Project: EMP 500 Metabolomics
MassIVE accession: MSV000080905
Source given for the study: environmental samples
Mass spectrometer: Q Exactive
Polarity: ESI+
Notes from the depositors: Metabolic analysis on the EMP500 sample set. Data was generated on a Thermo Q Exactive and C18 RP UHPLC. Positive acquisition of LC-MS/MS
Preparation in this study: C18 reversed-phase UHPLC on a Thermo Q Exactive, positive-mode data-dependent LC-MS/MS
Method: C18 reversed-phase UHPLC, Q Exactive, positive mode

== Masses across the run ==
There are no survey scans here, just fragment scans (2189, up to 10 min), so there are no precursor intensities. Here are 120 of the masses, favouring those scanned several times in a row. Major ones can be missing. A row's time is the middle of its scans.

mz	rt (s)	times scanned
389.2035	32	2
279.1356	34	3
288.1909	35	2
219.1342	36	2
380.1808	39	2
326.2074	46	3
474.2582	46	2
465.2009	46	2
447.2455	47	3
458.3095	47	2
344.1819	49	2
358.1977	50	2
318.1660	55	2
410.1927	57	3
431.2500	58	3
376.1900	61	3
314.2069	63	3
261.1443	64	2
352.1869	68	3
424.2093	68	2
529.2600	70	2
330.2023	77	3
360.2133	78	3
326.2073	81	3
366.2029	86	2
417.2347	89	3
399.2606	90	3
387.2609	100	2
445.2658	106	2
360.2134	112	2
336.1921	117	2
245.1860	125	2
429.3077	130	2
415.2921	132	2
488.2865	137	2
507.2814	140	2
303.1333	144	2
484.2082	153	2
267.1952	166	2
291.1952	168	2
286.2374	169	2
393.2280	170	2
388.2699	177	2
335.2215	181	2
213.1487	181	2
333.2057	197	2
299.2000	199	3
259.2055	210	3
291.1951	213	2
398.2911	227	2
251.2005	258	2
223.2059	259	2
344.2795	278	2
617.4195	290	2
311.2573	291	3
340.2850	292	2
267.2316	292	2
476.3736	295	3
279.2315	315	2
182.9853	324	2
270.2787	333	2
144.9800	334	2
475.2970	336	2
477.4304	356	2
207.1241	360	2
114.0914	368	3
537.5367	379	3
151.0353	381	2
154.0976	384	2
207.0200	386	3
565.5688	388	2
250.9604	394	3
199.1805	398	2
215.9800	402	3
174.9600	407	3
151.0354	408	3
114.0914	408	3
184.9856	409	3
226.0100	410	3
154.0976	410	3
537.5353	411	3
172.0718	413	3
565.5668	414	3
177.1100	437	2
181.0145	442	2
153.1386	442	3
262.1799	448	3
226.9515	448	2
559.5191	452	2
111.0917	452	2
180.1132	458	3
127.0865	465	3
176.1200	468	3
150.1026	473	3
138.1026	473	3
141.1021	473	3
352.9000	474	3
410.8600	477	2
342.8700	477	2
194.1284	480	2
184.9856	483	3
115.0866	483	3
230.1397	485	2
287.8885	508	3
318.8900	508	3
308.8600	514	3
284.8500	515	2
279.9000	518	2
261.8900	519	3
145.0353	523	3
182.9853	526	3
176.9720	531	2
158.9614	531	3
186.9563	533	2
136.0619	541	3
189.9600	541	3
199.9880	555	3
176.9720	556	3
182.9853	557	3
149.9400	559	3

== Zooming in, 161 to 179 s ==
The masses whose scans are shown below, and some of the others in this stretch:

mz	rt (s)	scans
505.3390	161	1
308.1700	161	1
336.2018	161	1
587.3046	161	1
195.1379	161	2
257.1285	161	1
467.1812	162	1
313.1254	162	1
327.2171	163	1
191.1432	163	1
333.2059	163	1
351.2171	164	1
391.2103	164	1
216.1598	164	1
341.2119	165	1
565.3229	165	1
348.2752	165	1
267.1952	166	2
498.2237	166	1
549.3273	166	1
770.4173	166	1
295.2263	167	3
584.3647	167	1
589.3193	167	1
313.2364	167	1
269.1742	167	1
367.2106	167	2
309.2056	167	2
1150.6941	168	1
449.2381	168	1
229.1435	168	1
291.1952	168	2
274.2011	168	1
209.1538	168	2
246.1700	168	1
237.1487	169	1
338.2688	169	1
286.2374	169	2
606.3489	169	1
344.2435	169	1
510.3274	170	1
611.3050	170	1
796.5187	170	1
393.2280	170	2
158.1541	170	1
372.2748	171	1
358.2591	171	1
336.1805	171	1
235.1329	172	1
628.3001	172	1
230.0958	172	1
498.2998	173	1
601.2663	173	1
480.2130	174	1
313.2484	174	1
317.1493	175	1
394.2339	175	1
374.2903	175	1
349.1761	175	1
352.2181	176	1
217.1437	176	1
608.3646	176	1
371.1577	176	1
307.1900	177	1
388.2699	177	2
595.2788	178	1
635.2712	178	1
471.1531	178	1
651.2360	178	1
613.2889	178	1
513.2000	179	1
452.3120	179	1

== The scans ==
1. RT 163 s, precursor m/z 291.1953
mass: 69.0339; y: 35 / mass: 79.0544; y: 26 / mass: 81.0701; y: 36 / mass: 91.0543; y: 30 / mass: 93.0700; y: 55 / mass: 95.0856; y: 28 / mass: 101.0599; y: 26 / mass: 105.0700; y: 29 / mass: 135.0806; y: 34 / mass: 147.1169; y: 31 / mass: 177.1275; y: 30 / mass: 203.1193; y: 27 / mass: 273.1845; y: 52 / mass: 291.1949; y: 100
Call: Losses from the precursor: H2O to 273.1845. Small ions: 147.1169 C11H15+, 105.0700 C8H9+, 95.0856 C7H11+, 93.0700 C7H9+, 91.0543 C7H7+, 81.0701 C6H9+, 79.0544 C6H7+, 69.0339 C4H5O+. Possible markers: 91.0543 (benzyl or tropylium).

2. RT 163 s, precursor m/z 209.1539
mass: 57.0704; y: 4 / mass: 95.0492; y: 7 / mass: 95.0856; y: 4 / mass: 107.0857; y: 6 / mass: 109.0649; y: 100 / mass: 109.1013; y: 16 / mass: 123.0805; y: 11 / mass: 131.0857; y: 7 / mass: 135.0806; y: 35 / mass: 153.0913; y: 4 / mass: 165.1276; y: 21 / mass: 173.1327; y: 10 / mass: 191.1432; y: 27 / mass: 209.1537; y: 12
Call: Likely formula C13H20O2 ([M+H]+, ion C13H21O2+). Confidence 0.84.
Peak assignments:
- 57.0704 = C4H9+
- 95.0492 = C6H7O+
- 95.0856 = C7H11+
- 107.0857 = C8H11+
- 109.0649 = C7H9O+
- 109.1013 = C8H13+
- 123.0805 = C8H11O+
- 131.0857 = C10H11+
- 135.0806 = C9H11O+
- 153.0913 = C9H13O2+
- 165.1276 = C11H17O+
- 173.1327 = C13H17+
- 191.1432 = C13H19O+
- 209.1537 = C13H21O2+ precursor

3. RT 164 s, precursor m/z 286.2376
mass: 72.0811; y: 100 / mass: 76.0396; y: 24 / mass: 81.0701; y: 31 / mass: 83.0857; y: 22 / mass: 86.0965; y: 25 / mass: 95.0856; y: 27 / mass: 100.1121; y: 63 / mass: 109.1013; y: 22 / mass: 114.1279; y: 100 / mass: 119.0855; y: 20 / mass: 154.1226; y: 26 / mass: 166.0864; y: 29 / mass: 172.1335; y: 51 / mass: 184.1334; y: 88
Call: Ion formula probably C16H32NO3+. Confidence 0.80.
Peak assignments:
- 72.0811 = C4H10N+
- 76.0396 = C2H6NO2+
- 81.0701 = C6H9+
- 83.0857 = C6H11+
- 86.0965 = C5H12N+
- 95.0856 = C7H11+
- 100.1121 = C6H14N+
- 109.1013 = C8H13+
- 114.1279 = C7H16N+
- 119.0855 = C9H11+
- 154.1226 = C9H16NO+
- 172.1335 = C9H18NO2+
- 184.1334 = C10H18NO2+

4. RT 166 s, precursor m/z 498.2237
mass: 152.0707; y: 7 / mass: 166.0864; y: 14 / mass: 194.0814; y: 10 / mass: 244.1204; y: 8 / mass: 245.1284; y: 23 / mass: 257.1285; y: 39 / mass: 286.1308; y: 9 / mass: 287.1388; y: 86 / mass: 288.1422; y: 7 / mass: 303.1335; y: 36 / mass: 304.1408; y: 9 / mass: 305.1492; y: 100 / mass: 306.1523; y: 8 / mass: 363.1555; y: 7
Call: The ion is C26H32N3O7+. Confidence 0.92. Likely class: Tetrapyrroles and derivatives.
Peak assignments:
- 152.0707 = C8H10NO2+
- 166.0864 = C9H12NO2+
- 194.0814 = C10H12NO3+
- 245.1284 = C14H17N2O2+
- 257.1285 = C15H17N2O2+
- 287.1388 = C16H19N2O3+
- 303.1335 = C16H19N2O4+
- 304.1408 = C13H22NO7+
- 305.1492 = C16H21N2O4+
- 363.1555 = C18H23N2O6+

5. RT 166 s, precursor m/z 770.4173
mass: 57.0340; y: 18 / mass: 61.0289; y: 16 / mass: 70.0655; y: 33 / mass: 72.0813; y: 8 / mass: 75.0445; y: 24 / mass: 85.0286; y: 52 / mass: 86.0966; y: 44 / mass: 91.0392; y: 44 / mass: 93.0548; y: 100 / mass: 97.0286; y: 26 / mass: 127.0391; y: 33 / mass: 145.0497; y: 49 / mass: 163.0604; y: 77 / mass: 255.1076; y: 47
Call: Small ions: 93.0548 C3H9O3+, 91.0392 C3H7O3+, 86.0966 C5H12N+, 85.0286 C4H5O2+, 75.0445 C3H7O2+, 72.0813 C4H10N+, 70.0655 C4H8N+, 61.0289 C2H5O2+, 57.0340 C3H5O+. Possible markers: 86.0966 (leucine or isoleucine immonium), 70.0655 (proline immonium).

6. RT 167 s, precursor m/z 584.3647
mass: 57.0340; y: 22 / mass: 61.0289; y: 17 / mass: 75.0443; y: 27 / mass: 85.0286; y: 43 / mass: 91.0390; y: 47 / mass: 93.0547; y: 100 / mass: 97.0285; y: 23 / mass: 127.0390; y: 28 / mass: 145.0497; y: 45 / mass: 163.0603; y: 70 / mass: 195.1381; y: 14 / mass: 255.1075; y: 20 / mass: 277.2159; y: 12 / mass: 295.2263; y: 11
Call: Likely formula C27H50O12 ([M+NH4]+, ion C27H54NO12+). Confidence 0.97.
Peak assignments:
- 57.0340 = C3H5O+
- 61.0289 = C2H5O2+
- 75.0443 = C3H7O2+
- 85.0286 = C4H5O2+
- 91.0390 = C3H7O3+
- 93.0547 = C3H9O3+
- 97.0285 = C5H5O2+
- 127.0390 = C6H7O3+
- 145.0497 = C6H9O4+
- 163.0603 = C6H11O5+
- 195.1381 = C12H19O2+
- 255.1075 = C9H19O8+
- 277.2159 = C18H29O2+
- 295.2263 = C18H31O3+

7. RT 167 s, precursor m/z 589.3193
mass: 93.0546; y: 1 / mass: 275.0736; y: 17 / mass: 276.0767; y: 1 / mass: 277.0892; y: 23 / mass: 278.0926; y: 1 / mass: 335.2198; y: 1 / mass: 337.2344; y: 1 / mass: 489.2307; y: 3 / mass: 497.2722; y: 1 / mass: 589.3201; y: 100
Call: Appears at about the same time as scan 6, and together they fit one molecule, C27H50O12, as [M+NH4]+ there and [M+Na]+ here. That would make the ion C27H50NaO12+.
Peak assignments:
- 275.0736 = C9H16NaO8+
- 277.0892 = C9H18NaO8+
- 337.2344 = C18H34NaO4+
- 489.2307 = C21H38NaO11+
- 589.3201 = C27H50NaO12+ precursor

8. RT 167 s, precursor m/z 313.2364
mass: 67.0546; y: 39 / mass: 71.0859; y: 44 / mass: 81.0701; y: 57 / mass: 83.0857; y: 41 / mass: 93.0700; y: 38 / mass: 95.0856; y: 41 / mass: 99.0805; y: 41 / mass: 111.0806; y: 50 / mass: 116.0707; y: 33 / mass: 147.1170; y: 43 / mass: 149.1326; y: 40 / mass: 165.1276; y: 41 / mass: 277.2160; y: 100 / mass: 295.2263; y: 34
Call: Losses from the precursor: H2O to 295.2263, 2 H2O to 277.2160. Small ions: 149.1326 C11H17+, 95.0856 C7H11+, 93.0700 C7H9+, 83.0857 C6H11+, 81.0701 C6H9+, 71.0859 C5H11+, 67.0546 C5H7+.

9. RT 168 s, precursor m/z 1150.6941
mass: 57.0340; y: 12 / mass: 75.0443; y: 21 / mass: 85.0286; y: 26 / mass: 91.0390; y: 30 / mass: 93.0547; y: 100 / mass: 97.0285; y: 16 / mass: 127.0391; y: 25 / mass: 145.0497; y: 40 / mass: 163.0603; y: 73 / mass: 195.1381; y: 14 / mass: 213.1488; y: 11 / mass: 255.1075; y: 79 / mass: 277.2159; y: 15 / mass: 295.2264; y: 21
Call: Elutes with scan 6, and the two masses fit one molecule, C27H50O12, as [M+NH4]+ there and [2M+NH4]+ here. Going by this scan only: Small ions: 93.0547 C3H9O3+, 91.0390 C3H7O3+, 85.0286 C4H5O2+, 75.0443 C3H7O2+, 57.0340 C3H5O+.

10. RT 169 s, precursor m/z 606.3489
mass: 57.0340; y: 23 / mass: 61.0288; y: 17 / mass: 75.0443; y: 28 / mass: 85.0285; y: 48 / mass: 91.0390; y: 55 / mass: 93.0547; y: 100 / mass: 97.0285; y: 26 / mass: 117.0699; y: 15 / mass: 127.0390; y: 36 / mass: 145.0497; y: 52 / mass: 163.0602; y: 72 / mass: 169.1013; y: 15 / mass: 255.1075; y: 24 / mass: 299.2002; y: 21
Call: Likely formula C29H48O12 ([M+NH4]+, ion C29H52NO12+). Confidence 0.77.
Peak assignments:
- 57.0340 = C3H5O+
- 61.0288 = C2H5O2+
- 75.0443 = C3H7O2+
- 85.0285 = C4H5O2+
- 91.0390 = C3H7O3+
- 93.0547 = C3H9O3+
- 97.0285 = C5H5O2+
- 117.0699 = C9H9+
- 127.0390 = C6H7O3+
- 145.0497 = C6H9O4+
- 163.0602 = C6H11O5+
- 169.1013 = C13H13+
- 255.1075 = C9H19O8+
- 299.2002 = C20H27O2+

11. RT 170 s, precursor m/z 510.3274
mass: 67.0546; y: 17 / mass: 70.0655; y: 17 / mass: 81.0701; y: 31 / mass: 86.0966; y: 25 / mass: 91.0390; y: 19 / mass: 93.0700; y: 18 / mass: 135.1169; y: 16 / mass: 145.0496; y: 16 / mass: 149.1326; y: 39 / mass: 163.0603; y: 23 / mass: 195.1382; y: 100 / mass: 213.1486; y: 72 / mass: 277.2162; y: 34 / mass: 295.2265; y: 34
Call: The ion is C24H48NO10+. Confidence 0.99.
Peak assignments:
- 67.0546 = C5H7+
- 81.0701 = C6H9+
- 91.0390 = C3H7O3+
- 93.0700 = C7H9+
- 135.1169 = C10H15+
- 145.0496 = C6H9O4+
- 149.1326 = C11H17+
- 163.0603 = C6H11O5+
- 195.1382 = C12H19O2+
- 213.1486 = C12H21O3+
- 277.2162 = C18H29O2+

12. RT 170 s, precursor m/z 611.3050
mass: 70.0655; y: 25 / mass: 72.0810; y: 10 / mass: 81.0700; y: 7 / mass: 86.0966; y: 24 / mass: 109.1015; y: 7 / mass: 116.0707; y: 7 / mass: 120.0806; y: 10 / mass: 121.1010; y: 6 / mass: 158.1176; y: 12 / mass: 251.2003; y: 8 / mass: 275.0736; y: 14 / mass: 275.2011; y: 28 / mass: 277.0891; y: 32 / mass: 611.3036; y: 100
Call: Appears at about the same time as scan 6, and the two masses fit one molecule, C27H50O12, as [M+NH4]+ there and [M+2Na-H]+ here. Without that clue: Small ions: 121.1010 C9H13+, 120.0806 C8H10N+, 116.0707 C5H10NO2+, 109.1015 C8H13+, 86.0966 C5H12N+, 81.0700 C6H9+, 72.0810 C4H10N+, 70.0655 C4H8N+. Possible markers: 120.0806 (phenylalanine immonium), 86.0966 (leucine or isoleucine immonium), 70.0655 (proline immonium).

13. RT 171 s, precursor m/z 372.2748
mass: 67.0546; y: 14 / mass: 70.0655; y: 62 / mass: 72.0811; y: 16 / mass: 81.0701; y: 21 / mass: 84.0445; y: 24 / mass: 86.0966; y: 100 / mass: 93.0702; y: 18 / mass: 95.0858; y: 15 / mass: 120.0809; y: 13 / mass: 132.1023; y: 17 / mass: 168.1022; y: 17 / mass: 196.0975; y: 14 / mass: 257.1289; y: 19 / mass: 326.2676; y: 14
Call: Likely formula C20H37NO5 ([M+H]+, ion C20H38NO5+). Confidence 0.84.
Peak assignments:
- 67.0546 = C5H7+
- 70.0655 = C4H8N+
- 72.0811 = C4H10N+
- 81.0701 = C6H9+
- 84.0445 = C4H6NO+
- 86.0966 = C5H12N+
- 93.0702 = C7H9+
- 95.0858 = C7H11+
- 120.0809 = C8H10N+
- 132.1023 = C6H14NO2+
- 168.1022 = C9H14NO2+
- 196.0975 = C10H14NO3+
- 326.2676 = C19H36NO3+

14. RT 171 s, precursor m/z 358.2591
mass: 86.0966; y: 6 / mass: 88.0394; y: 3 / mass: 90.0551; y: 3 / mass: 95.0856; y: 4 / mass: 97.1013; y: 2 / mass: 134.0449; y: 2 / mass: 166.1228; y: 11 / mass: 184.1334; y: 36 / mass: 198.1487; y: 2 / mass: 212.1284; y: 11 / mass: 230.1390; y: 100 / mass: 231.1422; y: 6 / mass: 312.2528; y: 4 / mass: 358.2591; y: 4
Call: Ion formula probably C19H36NO5+. Confidence 0.81.
Peak assignments:
- 86.0966 = C5H12N+
- 95.0856 = C7H11+
- 166.1228 = C10H16NO+
- 184.1334 = C10H18NO2+
- 212.1284 = C11H18NO3+
- 230.1390 = C11H20NO4+
- 358.2591 = C19H36NO5+ precursor

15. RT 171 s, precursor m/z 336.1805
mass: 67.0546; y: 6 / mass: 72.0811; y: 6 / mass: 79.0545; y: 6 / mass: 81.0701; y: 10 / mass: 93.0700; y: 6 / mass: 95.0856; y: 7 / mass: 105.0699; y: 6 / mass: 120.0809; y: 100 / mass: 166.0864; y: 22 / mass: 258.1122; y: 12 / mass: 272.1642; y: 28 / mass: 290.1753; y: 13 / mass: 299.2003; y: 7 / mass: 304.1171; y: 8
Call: Likely formula C18H25NO5 ([M+H]+, ion C18H26NO5+). Confidence 0.95. Likely class: Carboxylic acids and derivatives.
Peak assignments:
- 67.0546 = C5H7+
- 72.0811 = C4H10N+
- 79.0545 = C6H7+
- 81.0701 = C6H9+
- 93.0700 = C7H9+
- 95.0856 = C7H11+
- 105.0699 = C8H9+
- 120.0809 = C8H10N+
- 166.0864 = C9H12NO2+
- 258.1122 = C15H16NO3+
- 272.1642 = C17H22NO2+
- 290.1753 = C17H24NO3+
Chance of each structure for C18H25NO5 [M+H]+:
- 9-[[(1S)-1-carboxy-2-phenylethyl]amino]-9-oxononanoic acid, O=C(O)CCCCCCCC(=O)NC(Cc1ccccc1)C(=O)O (in silico), p=19%
- something else, p=81%

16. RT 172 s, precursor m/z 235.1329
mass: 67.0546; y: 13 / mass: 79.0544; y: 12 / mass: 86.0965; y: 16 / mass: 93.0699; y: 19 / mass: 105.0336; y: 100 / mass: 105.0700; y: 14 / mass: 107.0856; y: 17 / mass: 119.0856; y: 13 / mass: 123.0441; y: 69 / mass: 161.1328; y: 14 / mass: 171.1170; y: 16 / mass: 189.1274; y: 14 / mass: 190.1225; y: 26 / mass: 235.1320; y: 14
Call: Losses from the precursor: CH2O2 to 189.1274, CH2O2 + H2O to 171.1170, C2H2O3 to 161.1328. Small ions: 171.1170 C13H15+, 161.1328 C12H17+, 119.0856 C9H11+, 107.0856 C8H11+, 105.0700 C8H9+, 93.0699 C7H9+, 86.0965 C5H12N+, 79.0544 C6H7+, 67.0546 C5H7+. Possible markers: 86.0965 (leucine or isoleucine immonium).

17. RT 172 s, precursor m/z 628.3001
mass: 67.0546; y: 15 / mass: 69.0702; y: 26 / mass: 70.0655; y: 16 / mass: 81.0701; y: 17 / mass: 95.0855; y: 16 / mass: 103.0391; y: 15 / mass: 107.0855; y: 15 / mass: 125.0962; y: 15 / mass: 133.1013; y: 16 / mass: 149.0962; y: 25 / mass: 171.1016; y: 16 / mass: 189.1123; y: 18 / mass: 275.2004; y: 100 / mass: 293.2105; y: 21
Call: Small ions: 133.1013 C10H13+, 107.0855 C8H11+, 103.0391 C4H7O3+, 95.0855 C7H11+, 81.0701 C6H9+, 70.0655 C4H8N+, 69.0702 C5H9+, 67.0546 C5H7+. Possible markers: 70.0655 (proline immonium).

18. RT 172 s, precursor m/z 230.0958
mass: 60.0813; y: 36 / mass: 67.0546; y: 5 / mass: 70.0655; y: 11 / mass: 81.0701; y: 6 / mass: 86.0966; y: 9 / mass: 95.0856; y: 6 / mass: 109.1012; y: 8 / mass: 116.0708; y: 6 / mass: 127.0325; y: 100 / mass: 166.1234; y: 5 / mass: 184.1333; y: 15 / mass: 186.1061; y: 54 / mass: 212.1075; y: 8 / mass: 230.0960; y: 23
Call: The ion is C9H16N3O2S+. Confidence 1.00. Likely class: Carboxylic acids and derivatives.
Peak assignments:
- 60.0813 = C3H10N+
- 67.0546 = C5H7+
- 70.0655 = C4H8N+
- 81.0701 = C6H9+
- 86.0966 = C5H12N+
- 95.0856 = C7H11+
- 109.1012 = C8H13+
- 116.0708 = C5H10NO2+
- 127.0325 = C5H7N2S+
- 186.1061 = C8H16N3S+
- 230.0960 = C9H16N3O2S+ precursor

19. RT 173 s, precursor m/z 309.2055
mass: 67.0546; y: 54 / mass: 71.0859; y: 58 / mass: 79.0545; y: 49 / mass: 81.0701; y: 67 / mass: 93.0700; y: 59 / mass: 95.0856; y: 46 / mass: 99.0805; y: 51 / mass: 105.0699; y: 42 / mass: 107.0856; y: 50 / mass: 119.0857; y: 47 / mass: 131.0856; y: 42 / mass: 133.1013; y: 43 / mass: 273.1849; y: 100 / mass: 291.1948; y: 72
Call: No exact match. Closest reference: FA 18:2;O3 ([M+H-H2O]+ 311.2217), shifted by -2.0157 (-H2). Ion formula C18H29O4+. Treat the relationship as a lead only.
Peak assignments:
- 67.0546 = C5H7+
- 79.0545 = C6H7+
- 81.0701 = C6H9+
- 93.0700 = C7H9+
- 95.0856 = C7H11+
- 105.0699 = C8H9+
- 107.0856 = C8H11+
- 119.0857 = C9H11+
- 131.0856 = C10H11+
- 133.1013 = C10H13+
- 273.1849 = C18H25O2+
- 291.1948 = C18H27O3+

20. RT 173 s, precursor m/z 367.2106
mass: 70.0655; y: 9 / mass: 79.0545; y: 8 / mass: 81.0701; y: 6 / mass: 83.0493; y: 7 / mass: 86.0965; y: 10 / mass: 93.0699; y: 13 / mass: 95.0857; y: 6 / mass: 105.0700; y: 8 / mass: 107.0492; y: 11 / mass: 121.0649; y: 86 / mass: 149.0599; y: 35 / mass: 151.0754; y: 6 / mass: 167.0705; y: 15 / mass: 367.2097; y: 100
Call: Small ions: 105.0700 C8H9+, 95.0857 C7H11+, 93.0699 C7H9+, 86.0965 C5H12N+, 81.0701 C6H9+, 79.0545 C6H7+, 70.0655 C4H8N+.

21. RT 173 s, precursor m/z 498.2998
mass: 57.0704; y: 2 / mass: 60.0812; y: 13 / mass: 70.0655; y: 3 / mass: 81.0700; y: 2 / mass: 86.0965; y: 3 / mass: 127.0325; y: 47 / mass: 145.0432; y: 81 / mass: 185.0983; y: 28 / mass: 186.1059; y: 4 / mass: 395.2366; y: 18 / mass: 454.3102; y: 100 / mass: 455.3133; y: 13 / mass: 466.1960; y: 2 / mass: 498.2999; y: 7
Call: Tentative formulas, best first: C25H44N3O5S+, score 0.10. Losses from the precursor: CO2 to 454.3102. Small ions: 60.0812 C3H10N+.

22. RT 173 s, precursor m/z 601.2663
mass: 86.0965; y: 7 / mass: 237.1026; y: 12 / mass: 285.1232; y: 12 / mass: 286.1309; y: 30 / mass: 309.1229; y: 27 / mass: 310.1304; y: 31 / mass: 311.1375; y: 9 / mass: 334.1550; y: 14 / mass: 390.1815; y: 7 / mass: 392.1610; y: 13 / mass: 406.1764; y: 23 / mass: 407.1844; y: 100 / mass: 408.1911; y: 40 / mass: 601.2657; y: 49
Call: Small ions: 86.0965 C5H12N+.

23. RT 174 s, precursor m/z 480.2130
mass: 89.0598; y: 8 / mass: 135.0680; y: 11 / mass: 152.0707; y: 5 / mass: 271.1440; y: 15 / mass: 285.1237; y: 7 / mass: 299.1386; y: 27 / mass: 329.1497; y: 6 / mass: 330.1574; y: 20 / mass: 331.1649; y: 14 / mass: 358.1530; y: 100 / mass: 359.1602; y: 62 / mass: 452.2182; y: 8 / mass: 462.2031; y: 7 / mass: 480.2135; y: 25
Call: Likely formula C26H29N3O6 ([M+H]+, ion C26H30N3O6+). Confidence 0.81. Likely class: Tetrapyrroles and derivatives.
Peak assignments:
- 135.0680 = C8H9NO+•
- 152.0707 = C8H10NO2+
- 271.1440 = C16H19N2O2+
- 285.1237 = C16H17N2O3+
- 299.1386 = C17H19N2O3+
- 329.1497 = C18H21N2O4+
- 330.1574 = C18H22N2O4+•
- 331.1649 = C18H23N2O4+
- 358.1530 = C19H22N2O5+•
- 359.1602 = C19H23N2O5+
- 452.2182 = C25H30N3O5+
- 462.2031 = C26H28N3O5+
- 480.2135 = C26H30N3O6+ precursor

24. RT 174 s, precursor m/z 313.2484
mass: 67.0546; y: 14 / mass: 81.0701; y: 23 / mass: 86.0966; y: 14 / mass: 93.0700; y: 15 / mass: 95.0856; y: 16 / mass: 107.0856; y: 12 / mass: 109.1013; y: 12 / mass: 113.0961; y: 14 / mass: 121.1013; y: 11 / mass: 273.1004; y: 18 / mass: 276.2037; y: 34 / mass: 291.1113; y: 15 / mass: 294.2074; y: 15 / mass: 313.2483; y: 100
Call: Ion formula probably C17H33N2O3+. Another ion of the same compound would help confirm this. Confidence 0.74.
Peak assignments:
- 67.0546 = C5H7+
- 81.0701 = C6H9+
- 86.0966 = C5H12N+
- 93.0700 = C7H9+
- 95.0856 = C7H11+
- 107.0856 = C8H11+
- 109.1013 = C8H13+
- 113.0961 = C7H13O+
- 121.1013 = C9H13+
- 313.2483 = C17H33N2O3+ precursor

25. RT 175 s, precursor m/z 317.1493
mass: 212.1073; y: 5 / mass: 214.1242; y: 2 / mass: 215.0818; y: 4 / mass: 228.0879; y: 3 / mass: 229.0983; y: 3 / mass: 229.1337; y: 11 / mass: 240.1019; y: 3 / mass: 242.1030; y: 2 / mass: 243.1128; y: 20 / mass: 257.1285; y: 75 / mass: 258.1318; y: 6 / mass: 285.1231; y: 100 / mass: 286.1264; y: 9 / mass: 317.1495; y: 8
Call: Likely formula C17H20N2O4 ([M+H]+, ion C17H21N2O4+). Confidence 0.83.
Peak assignments:
- 212.1073 = C14H14NO+
- 229.1337 = C14H17N2O+
- 243.1128 = C14H15N2O2+
- 257.1285 = C15H17N2O2+
- 285.1231 = C16H17N2O3+
- 317.1495 = C17H21N2O4+ precursor

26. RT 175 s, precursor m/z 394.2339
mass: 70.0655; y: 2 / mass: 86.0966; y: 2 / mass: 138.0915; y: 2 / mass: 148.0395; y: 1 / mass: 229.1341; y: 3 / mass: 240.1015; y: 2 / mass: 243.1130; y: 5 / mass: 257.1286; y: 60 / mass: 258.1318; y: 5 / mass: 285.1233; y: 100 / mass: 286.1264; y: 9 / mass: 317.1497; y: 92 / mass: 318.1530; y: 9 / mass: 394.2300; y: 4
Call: Likely formula C20H28N2O5 ([M+NH4]+, ion C20H32N3O5+). Much of the strong signal is not assigned to this ion.

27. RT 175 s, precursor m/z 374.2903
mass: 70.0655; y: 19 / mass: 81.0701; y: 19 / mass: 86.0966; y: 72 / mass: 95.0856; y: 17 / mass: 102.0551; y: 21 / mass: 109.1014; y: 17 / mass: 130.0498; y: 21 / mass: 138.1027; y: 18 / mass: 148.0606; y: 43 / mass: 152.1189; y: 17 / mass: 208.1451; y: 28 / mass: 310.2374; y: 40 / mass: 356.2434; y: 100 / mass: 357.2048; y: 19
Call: Ion formula probably C20H40NO5+. This scan alone may not settle the call. Confidence 0.89.
Peak assignments:
- 81.0701 = C6H9+
- 95.0856 = C7H11+
- 109.1014 = C8H13+
- 310.2374 = C18H32NO3+

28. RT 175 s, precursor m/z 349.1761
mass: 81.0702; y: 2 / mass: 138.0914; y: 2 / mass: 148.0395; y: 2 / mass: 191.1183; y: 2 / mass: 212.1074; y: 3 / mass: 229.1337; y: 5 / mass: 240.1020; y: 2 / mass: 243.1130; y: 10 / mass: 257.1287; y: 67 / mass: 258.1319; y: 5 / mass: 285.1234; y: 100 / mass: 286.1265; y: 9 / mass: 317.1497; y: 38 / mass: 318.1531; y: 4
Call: Likely formula C18H24N2O5 ([M+H]+, ion C18H25N2O5+). Confidence 0.94.
Peak assignments:
- 229.1337 = C14H17N2O+
- 243.1130 = C14H15N2O2+
- 257.1287 = C15H17N2O2+
- 285.1234 = C16H17N2O3+
- 317.1497 = C17H21N2O4+

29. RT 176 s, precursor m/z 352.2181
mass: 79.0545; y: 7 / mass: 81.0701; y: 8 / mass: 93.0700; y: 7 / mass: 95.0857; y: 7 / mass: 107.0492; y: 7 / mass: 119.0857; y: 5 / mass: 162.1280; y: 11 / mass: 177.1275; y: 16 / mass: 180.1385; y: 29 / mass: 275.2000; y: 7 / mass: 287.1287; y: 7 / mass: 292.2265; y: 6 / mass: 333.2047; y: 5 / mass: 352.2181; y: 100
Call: Small ions: 119.0857 C9H11+, 95.0857 C7H11+, 93.0700 C7H9+, 81.0701 C6H9+, 79.0545 C6H7+.

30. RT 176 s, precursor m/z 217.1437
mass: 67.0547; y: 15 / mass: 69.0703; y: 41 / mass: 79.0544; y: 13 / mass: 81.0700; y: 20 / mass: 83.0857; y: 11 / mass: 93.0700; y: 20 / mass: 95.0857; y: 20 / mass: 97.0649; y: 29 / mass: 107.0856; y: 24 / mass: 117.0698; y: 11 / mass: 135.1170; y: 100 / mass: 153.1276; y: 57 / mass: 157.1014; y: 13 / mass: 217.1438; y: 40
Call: [M+H]+ of C11H20O4, probably Undecanedioic acid, O=C(O)CCCCCCCCCC(=O)O. Confidence 0.85.
Peak assignments:
- 67.0547 = C5H7+
- 69.0703 = C5H9+
- 79.0544 = C6H7+
- 81.0700 = C6H9+
- 83.0857 = C6H11+
- 93.0700 = C7H9+
- 95.0857 = C7H11+
- 97.0649 = C6H9O+
- 107.0856 = C8H11+
- 117.0698 = C9H9+
- 135.1170 = C10H15+
- 153.1276 = C10H17O+
- 217.1438 = C11H21O4+ precursor
Chance of each structure for C11H20O4 [M+H]+:
- Undecanedioic acid, O=C(O)CCCCCCCCCC(=O)O, p=85%
- something else, p=15%

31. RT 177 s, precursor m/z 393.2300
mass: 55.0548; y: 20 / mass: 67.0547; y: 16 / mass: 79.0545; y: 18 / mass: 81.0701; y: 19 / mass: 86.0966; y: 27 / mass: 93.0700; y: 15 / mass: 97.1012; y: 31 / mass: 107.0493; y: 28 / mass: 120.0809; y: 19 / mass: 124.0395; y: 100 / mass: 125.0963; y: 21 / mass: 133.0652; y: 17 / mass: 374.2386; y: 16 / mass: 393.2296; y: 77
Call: Tentative formulas, best first: C22H34ClN2O2+, score 0.17; C23H29N4O2+, score 0.09. Small ions: 120.0809 C8H10N+, 97.1012 C7H13+, 93.0700 C7H9+, 86.0966 C5H12N+, 81.0701 C6H9+, 79.0545 C6H7+, 67.0547 C5H7+, 55.0548 C4H7+. Possible markers: 120.0809 (phenylalanine immonium), 86.0966 (leucine or isoleucine immonium).

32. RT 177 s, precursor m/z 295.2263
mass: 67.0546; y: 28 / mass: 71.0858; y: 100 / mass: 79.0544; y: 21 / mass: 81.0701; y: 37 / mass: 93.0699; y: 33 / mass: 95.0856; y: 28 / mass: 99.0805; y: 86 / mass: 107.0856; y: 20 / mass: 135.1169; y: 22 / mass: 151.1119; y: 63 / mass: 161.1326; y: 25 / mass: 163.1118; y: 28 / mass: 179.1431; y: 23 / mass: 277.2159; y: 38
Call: The ion is C18H31O3+. Confidence 1.00.
Peak assignments:
- 67.0546 = C5H7+
- 71.0858 = C5H11+
- 79.0544 = C6H7+
- 81.0701 = C6H9+
- 93.0699 = C7H9+
- 95.0856 = C7H11+
- 99.0805 = C6H11O+
- 107.0856 = C8H11+
- 135.1169 = C10H15+
- 151.1119 = C10H15O+
- 161.1326 = C12H17+
- 163.1118 = C11H15O+
- 179.1431 = C12H19O+
- 277.2159 = C18H29O2+

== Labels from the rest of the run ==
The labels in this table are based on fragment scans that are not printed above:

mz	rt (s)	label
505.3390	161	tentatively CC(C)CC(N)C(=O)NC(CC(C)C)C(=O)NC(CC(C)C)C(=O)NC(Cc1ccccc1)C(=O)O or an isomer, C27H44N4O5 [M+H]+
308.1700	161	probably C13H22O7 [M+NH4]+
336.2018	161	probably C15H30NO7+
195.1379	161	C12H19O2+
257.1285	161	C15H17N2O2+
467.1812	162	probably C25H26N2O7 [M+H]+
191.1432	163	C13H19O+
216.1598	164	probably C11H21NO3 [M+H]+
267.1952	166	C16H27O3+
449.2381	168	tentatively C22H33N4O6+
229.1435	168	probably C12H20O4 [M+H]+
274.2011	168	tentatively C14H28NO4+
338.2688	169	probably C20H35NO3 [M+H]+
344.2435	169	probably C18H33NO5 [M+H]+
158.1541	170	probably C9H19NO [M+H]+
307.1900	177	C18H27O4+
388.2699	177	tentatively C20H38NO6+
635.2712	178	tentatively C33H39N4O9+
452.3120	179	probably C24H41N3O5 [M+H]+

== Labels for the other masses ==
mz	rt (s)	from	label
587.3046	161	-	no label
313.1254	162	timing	probably [M+Na]+ of the molecule that gives 308.1700 (C13H22O7)
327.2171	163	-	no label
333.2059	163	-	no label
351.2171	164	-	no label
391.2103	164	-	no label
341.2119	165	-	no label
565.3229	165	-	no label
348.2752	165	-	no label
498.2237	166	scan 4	C26H32N3O7+
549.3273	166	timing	probably [M+H-H2O]+ of the molecule that gives 584.3647 (C27H50O12)
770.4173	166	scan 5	no label
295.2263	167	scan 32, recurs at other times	C18H31O3+ (perhaps background, or a peak's tail)
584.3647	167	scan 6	probably C27H50O12 [M+NH4]+
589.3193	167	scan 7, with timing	probably [M+Na]+ of the molecule that gives 584.3647 (C27H50O12)
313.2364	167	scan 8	no label
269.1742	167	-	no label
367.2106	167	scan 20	no label
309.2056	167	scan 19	C18H29O4+
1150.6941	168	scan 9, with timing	probably [2M+NH4]+ of the molecule that gives 584.3647 (C27H50O12)
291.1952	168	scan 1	no label
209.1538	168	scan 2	probably C13H20O2 [M+H]+
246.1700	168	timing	probably [M+NH4]+ of the molecule that gives 229.1435 (C12H20O4)
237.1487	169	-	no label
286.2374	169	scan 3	tentatively C16H32NO3+
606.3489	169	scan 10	probably C29H48O12 [M+NH4]+
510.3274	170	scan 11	C24H48NO10+
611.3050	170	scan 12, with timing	probably [M+2Na-H]+ of the molecule that gives 584.3647 (C27H50O12)
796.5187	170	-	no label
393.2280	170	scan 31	no label
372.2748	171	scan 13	probably C20H37NO5 [M+H]+
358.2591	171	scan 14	tentatively C19H36NO5+
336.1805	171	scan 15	probably C18H25NO5 [M+H]+
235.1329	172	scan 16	no label
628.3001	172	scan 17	no label
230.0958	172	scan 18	C9H16N3O2S+
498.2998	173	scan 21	no label
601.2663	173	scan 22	no label
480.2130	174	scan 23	probably C26H29N3O6 [M+H]+
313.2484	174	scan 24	tentatively C17H33N2O3+
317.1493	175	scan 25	probably C17H20N2O4 [M+H]+
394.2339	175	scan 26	probably C20H28N2O5 [M+NH4]+ (the spectrum may be mixed)
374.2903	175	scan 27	tentatively C20H40NO5+
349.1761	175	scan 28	probably C18H24N2O5 [M+H]+
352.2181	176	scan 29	no label
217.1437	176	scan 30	likely Undecanedioic acid, C11H20O4 [M+H]+
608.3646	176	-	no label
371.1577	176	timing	probably [M+Na]+ of the molecule that gives 349.1761 (C18H24N2O5)
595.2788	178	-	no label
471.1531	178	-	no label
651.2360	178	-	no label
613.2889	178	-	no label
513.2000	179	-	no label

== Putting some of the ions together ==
- At 161 s, 2 masses probably come from one molecule, C13H22O7: 308.1700 [M+NH4]+ and 313.1254 [M+Na]+.
- At 167 s, 5 masses probably come from one molecule, C27H50O12: 584.3647 [M+NH4]+, 589.3193 [M+Na]+, 549.3273 [M+H-H2O]+, 611.3050 [M+2Na-H]+ and 1150.6941 [2M+NH4]+.
- At 168 s, 2 masses probably come from one molecule, C12H20O4: 229.1435 [M+H]+ and 246.1700 [M+NH4]+.
- At 175 s, 2 masses probably come from one molecule, C18H24N2O5: 349.1761 [M+H]+ and 371.1577 [M+Na]+.